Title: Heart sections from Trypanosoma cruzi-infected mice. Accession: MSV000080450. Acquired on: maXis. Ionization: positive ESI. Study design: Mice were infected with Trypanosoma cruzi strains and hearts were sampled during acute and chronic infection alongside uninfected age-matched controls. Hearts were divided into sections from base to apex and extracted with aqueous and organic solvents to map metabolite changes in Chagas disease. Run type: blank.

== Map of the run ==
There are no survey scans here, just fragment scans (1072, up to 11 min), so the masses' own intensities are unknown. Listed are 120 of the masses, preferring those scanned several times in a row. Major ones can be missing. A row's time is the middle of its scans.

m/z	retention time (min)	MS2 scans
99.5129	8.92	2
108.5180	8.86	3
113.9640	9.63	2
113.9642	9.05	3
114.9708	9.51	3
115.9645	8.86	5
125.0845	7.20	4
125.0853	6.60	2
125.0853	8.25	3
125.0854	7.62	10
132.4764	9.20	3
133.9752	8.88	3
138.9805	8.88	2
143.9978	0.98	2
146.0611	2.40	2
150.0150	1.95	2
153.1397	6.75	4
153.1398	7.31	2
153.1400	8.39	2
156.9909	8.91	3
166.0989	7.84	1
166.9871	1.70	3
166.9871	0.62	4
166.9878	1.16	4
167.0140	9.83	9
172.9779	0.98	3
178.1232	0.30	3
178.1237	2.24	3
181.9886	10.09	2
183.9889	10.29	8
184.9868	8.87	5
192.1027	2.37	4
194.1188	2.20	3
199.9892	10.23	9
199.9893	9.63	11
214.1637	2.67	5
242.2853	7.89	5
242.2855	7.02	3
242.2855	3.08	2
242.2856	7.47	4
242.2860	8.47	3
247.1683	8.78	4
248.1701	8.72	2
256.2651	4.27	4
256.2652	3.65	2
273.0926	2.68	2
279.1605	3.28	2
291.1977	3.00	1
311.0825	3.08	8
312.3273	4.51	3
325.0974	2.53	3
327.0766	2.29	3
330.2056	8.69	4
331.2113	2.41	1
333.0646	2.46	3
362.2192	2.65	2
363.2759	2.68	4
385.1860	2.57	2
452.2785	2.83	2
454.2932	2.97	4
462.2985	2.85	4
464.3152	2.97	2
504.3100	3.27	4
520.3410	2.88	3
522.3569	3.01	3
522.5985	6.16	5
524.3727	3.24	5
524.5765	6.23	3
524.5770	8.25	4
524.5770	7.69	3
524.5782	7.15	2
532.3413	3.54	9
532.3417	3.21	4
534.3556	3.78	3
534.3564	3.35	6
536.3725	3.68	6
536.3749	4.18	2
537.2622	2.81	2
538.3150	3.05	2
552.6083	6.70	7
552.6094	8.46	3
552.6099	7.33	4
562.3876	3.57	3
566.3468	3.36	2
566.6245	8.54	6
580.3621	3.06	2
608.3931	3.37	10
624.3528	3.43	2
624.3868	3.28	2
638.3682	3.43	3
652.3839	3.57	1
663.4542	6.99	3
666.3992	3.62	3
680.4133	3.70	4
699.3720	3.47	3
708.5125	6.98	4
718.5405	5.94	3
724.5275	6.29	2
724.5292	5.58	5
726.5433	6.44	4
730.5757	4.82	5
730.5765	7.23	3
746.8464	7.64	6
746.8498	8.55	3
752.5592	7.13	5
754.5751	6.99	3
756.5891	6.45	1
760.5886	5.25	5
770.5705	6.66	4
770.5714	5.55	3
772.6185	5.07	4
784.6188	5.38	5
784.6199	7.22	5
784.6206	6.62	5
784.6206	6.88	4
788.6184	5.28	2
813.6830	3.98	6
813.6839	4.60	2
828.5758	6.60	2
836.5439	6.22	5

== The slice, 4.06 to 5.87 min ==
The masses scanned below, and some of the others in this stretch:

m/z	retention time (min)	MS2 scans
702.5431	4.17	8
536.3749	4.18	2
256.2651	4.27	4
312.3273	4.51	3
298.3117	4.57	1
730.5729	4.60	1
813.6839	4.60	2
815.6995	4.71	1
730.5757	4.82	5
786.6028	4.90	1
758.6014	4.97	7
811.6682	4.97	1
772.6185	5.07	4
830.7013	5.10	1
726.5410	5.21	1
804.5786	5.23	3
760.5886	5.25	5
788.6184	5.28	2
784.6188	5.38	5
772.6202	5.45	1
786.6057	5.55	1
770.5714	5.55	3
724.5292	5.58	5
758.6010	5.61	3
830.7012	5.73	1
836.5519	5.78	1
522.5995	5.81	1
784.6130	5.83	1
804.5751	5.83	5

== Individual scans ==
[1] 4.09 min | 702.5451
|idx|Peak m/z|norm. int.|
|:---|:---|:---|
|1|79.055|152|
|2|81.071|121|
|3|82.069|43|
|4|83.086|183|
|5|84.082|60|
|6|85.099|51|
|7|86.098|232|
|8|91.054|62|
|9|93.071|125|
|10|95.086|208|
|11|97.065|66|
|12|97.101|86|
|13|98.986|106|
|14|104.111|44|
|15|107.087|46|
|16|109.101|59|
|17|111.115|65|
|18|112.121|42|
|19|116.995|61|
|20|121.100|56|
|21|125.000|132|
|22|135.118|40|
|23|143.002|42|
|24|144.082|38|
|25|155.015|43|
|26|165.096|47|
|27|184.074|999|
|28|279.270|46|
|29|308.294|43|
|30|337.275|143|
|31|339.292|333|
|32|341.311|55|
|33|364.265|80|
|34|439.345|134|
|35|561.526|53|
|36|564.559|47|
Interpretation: The ion is C39H77NO7P+. (p = 0.97).
Fragment ions:
561.526 C37H69O3+ (C2H8NO4P lost)
339.292 C21H39O3+
337.275 C21H37O3+
308.294 C20H38NO+
279.270 C19H35O+
184.074 C5H15NO4P+
135.118 C10H15+
125.000 C2H6O4P+
121.100 C9H13+
109.101 C8H13+
107.087 C8H11+
98.986 H4O4P+
97.101 C7H13+
97.065 C6H9O+
95.086 C7H11+
93.071 C7H9+
91.054 C7H7+
86.098 C5H12N+
84.082 C5H10N+
83.086 C6H11+
81.071 C6H9+
79.055 C6H7+

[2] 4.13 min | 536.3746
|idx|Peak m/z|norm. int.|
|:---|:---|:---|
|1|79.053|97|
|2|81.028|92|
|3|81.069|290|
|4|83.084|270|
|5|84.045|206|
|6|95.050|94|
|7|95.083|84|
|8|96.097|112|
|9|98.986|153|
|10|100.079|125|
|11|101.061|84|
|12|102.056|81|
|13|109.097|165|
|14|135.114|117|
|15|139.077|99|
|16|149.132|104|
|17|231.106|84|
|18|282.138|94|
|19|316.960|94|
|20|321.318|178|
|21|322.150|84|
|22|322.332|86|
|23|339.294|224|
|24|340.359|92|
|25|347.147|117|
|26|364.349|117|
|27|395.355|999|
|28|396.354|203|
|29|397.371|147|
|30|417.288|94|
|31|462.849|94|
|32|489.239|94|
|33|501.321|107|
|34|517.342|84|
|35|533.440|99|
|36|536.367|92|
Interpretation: Level 3: LPE 22:1 | C27H54NO7P | [M+H]+.
Fragment ions:
536.367 C27H55NO7P+ (precursor)
397.371 C25H49O3+ (C2H6NO4P lost)
395.355 C25H47O3+ (C2H8NO4P lost)
340.359 C22H46NO+ (C5H9O6P lost)
321.318 C22H41O+
149.132 C11H17+
139.077 C8H11O2+
102.056 C4H8NO2+
101.061 C5H9O2+
95.050 C6H7O+
84.045 C4H6NO+
81.069 C6H9+

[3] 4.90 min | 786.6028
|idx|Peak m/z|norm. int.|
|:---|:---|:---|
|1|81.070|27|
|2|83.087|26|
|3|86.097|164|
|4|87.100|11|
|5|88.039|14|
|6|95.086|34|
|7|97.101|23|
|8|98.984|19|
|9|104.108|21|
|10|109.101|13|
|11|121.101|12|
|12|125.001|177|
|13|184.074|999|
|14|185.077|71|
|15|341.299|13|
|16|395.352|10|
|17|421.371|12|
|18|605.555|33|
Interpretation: phosphatidylcholine; PC 36:2; C44H84NO8P; [M+H]+.
Fragment ions:
184.074 C5H15NO4P+
125.001 C2H6O4P+
86.097 C5H12N+

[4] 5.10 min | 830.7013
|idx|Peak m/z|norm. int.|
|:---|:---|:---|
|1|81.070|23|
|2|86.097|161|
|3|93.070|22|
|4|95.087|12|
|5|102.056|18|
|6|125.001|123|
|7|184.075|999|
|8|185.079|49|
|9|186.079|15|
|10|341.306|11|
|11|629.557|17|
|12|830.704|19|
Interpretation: Lipid: PC O-40:1 (C48H96NO7P, [M+H]+).
Fragment ions:
830.704 C48H97NO7P+ (precursor)
125.001 C2H6O4P+
86.097 C5H12N+

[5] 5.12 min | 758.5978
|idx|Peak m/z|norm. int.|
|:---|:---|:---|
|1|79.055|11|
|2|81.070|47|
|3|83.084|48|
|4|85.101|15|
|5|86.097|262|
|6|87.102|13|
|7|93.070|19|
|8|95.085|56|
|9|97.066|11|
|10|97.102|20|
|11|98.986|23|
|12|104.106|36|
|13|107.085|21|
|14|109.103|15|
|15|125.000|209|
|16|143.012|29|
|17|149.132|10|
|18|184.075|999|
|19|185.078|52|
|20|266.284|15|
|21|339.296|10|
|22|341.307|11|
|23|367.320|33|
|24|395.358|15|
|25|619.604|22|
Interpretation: Ion C43H85NO7P+, likely [M+H]+ of C43H84NO7P; structure open. (p = 0.95).
Fragment ions:
184.075 C5H15NO4P+
125.000 C2H6O4P+
95.085 C7H11+
86.097 C5H12N+
83.084 C6H11+
81.070 C6H9+

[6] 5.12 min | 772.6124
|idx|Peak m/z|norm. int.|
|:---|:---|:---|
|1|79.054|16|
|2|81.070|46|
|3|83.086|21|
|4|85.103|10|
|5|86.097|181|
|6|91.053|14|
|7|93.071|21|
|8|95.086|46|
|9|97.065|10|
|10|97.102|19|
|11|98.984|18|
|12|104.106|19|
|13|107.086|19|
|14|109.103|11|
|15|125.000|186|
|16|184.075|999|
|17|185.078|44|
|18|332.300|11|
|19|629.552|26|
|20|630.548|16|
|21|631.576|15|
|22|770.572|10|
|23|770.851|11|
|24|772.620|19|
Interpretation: [M+H]+ of PC O-36:2, C44H86NO7P. (p = 0.96).
Fragment ions:
772.620 C44H87NO7P+ (precursor)
125.000 C2H6O4P+
95.086 C7H11+
86.097 C5H12N+
81.070 C6H9+

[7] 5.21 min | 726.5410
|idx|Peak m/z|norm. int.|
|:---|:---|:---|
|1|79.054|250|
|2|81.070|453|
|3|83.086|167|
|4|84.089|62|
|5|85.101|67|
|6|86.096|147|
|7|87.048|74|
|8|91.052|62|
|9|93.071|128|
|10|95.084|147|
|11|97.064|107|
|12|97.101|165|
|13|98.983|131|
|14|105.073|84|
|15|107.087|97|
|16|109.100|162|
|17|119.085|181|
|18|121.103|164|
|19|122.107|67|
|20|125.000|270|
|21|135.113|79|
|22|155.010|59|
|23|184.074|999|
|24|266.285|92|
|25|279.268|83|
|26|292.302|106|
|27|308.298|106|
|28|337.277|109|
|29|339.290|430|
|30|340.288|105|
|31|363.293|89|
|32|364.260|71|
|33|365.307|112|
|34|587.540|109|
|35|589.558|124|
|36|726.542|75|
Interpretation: Formula only (level 4): ion C41H77NO7P+; adduct uncertain.
Fragment ions:
726.542 C41H77NO7P+ (precursor)
589.558 C39H73O3+ (C2H4NO4P lost)
587.540 C39H71O3+ (C2H6NO4P lost)
365.307 C23H41O3+
364.260 C18H39NO4P+
363.293 C23H39O3+
340.288 C20H38NO3+
339.290 C21H39O3+
337.277 C21H37O3+
308.298 C20H38NO+
292.302 C20H38N+
279.268 C19H35O+
266.285 C18H36N+
184.074 C5H15NO4P+
155.010 C3H8O5P+
125.000 C2H6O4P+
121.103 C9H13+
119.085 C9H11+
109.100 C8H13+
107.087 C8H11+
98.983 H4O4P+
97.101 C7H13+
97.064 C6H9O+
95.084 C7H11+
93.071 C7H9+
86.096 C5H12N+
85.101 C6H13+
83.086 C6H11+
81.070 C6H9+
79.054 C6H7+

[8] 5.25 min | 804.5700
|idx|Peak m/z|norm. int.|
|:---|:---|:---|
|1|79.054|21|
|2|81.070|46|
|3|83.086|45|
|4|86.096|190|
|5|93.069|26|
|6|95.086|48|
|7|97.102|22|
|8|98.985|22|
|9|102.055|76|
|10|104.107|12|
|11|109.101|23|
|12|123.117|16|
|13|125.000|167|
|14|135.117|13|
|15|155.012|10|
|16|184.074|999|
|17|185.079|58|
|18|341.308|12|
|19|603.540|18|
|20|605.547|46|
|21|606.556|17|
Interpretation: Tentative composition C43H83NO10P+. (p = 0.54).
Candidates for C43H82NO10P [M+H]+, with the chance of each:
CCCCCCCCC=CCCCCCCCC(=O)OC(COC(=O)CCCCCCCCCCCCCCCCC)COP(=O)(O)OCCNCC(=O)O 0.15
other 0.85
Fragment ions:
184.074 C5H15NO4P+
125.000 C2H6O4P+
102.055 C4H8NO2+
95.086 C7H11+
86.096 C5H12N+
83.086 C6H11+
81.070 C6H9+

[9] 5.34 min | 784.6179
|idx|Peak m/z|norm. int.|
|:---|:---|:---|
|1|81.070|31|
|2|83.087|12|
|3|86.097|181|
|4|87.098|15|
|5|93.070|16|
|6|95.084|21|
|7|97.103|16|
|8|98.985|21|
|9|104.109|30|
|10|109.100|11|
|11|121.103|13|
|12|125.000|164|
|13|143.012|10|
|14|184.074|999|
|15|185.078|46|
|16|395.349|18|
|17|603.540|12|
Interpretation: The ion is C45H87NO7P+. (p = 0.94). Likely class: Glycerophospholipids.
Fragment ions:
184.074 C5H15NO4P+
125.000 C2H6O4P+
86.097 C5H12N+

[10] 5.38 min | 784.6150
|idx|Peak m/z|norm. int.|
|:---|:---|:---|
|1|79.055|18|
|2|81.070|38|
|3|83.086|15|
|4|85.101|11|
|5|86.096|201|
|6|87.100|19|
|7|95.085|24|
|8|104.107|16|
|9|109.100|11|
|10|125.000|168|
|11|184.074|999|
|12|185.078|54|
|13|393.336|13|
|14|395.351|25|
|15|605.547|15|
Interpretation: Ion C45H87NO7P+, likely [M+H]+ of C45H86NO7P; structure open. (p = 0.92).
Fragment ions:
184.074 C5H15NO4P+
125.000 C2H6O4P+
86.096 C5H12N+

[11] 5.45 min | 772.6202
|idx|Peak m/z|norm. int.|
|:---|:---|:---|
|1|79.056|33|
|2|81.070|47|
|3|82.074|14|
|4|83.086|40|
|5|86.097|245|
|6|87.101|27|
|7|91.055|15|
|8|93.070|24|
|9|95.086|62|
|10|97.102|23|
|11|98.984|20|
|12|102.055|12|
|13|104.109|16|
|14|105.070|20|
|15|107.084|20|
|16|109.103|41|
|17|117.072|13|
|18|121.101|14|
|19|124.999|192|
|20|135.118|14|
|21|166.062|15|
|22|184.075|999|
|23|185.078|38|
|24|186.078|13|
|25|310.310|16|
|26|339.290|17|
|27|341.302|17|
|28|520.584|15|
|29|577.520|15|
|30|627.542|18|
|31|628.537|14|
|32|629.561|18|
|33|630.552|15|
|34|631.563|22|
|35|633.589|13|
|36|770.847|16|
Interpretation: Lipid: PC O-36:2 (C44H86NO7P, [M+H]+).
Fragment ions:
124.999 C2H6O4P+
109.103 C8H13+
95.086 C7H11+
86.097 C5H12N+
81.070 C6H9+

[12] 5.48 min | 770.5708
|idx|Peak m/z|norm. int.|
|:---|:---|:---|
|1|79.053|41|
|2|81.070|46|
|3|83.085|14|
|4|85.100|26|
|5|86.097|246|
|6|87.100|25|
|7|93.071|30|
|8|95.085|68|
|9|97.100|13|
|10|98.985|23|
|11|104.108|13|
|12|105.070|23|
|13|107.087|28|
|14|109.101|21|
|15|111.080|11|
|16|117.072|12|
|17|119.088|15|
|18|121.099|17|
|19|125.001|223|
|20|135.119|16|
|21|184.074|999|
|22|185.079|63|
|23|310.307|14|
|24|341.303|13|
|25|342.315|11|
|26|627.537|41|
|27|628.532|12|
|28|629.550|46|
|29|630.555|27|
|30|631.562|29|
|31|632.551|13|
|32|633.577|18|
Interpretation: The ion is C43H81NO8P+. (p = 1.00). Likely class: Glycerophospholipids.
Fragment ions:
629.550 C41H73O4+ (C2H8NO4P lost)
627.537 C41H71O4+
184.074 C5H15NO4P+
125.001 C2H6O4P+
95.085 C7H11+
86.097 C5H12N+
81.070 C6H9+
79.053 C6H7+

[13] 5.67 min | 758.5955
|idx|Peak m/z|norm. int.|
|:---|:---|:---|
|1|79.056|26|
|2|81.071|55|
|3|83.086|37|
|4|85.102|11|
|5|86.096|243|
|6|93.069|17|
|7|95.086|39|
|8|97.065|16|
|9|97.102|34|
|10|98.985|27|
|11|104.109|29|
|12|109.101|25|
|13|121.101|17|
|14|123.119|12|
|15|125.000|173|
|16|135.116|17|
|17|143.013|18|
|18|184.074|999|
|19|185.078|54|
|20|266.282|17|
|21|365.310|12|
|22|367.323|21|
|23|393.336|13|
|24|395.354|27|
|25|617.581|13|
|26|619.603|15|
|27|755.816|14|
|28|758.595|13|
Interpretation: Small ions: 86.096 C5H12N+, 81.071 C6H9+. Formula: undetermined. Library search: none.

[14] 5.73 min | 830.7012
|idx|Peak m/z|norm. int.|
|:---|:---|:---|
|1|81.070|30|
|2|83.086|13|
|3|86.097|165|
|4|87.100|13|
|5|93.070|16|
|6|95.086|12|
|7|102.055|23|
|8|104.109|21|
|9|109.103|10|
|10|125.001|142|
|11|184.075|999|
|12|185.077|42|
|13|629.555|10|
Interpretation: ether phosphatidylcholine; PC O-40:1; C48H96NO7P; [M+H]+.
Fragment ions:
125.001 C2H6O4P+
86.097 C5H12N+

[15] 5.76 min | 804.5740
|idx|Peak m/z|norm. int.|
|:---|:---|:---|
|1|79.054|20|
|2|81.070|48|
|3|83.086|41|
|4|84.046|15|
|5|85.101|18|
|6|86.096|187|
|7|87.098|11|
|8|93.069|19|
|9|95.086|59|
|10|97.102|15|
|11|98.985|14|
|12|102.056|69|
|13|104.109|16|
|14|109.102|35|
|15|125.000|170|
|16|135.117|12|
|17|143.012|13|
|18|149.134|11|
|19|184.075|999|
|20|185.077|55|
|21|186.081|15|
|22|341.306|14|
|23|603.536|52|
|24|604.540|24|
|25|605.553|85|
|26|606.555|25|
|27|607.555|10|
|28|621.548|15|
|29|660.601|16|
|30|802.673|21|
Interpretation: Tentative composition C43H83NO10P+. (p = 0.54).
Candidates for C43H82NO10P [M+H]+, with the chance of each:
CCCCCCCCC=CCCCCCCCC(=O)OC(COC(=O)CCCCCCCCCCCCCCCCC)COP(=O)(O)OCCNCC(=O)O 0.15
other 0.85
Fragment ions:
605.553 C39H73O4+ (C4H10NO6P lost)
603.536 C39H71O4+
125.000 C2H6O4P+
102.056 C4H8NO2+
95.086 C7H11+
86.096 C5H12N+
83.086 C6H11+
81.070 C6H9+

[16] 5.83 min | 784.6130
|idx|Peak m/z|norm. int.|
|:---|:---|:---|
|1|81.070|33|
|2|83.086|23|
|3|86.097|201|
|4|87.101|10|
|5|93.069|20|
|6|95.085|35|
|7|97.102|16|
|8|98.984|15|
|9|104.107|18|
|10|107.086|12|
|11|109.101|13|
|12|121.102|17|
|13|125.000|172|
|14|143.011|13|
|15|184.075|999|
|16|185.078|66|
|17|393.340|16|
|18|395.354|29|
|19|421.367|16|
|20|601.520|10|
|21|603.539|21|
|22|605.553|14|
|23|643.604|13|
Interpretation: Ion C45H87NO7P+, likely [M+H]+ of C45H86NO7P; structure open. (p = 0.91). Likely class: Glycerophospholipids.
Fragment ions:
125.000 C2H6O4P+
86.097 C5H12N+

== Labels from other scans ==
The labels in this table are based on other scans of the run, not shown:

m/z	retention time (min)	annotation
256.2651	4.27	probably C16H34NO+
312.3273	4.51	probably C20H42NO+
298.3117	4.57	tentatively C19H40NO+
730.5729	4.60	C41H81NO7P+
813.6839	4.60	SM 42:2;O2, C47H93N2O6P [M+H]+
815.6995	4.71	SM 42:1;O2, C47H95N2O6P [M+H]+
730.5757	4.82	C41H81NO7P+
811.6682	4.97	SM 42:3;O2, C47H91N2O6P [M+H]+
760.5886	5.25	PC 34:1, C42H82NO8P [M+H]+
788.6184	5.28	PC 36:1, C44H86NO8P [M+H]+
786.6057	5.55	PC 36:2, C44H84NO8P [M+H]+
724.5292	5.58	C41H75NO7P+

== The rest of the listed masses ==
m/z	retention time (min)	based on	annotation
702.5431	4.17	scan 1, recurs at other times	C39H77NO7P+ (perhaps background, or a peak's tail)
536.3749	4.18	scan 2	LPE 22:1, C27H54NO7P [M+H]+
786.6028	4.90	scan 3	PC 36:2, C44H84NO8P [M+H]+
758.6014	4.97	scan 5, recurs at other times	probably C43H84NO7P [M+H]+ (perhaps background, or a peak's tail)
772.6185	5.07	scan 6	PC O-36:2, C44H86NO7P [M+H]+
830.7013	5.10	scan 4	PC O-40:1, C48H96NO7P [M+H]+
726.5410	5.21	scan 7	C41H77NO7P+
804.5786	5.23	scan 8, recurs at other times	tentatively C43H83NO10P+ (perhaps background, or a peak's tail)
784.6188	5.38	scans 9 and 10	probably C45H86NO7P [M+H]+
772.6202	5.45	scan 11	PC O-36:2, C44H86NO7P [M+H]+
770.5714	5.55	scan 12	C43H81NO8P+
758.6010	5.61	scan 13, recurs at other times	unassigned (perhaps background, or a peak's tail)
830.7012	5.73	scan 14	PC O-40:1, C48H96NO7P [M+H]+
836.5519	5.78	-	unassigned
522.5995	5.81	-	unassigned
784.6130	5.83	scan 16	probably C45H86NO7P [M+H]+
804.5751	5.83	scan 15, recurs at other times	tentatively C43H83NO10P+ (perhaps background, or a peak's tail)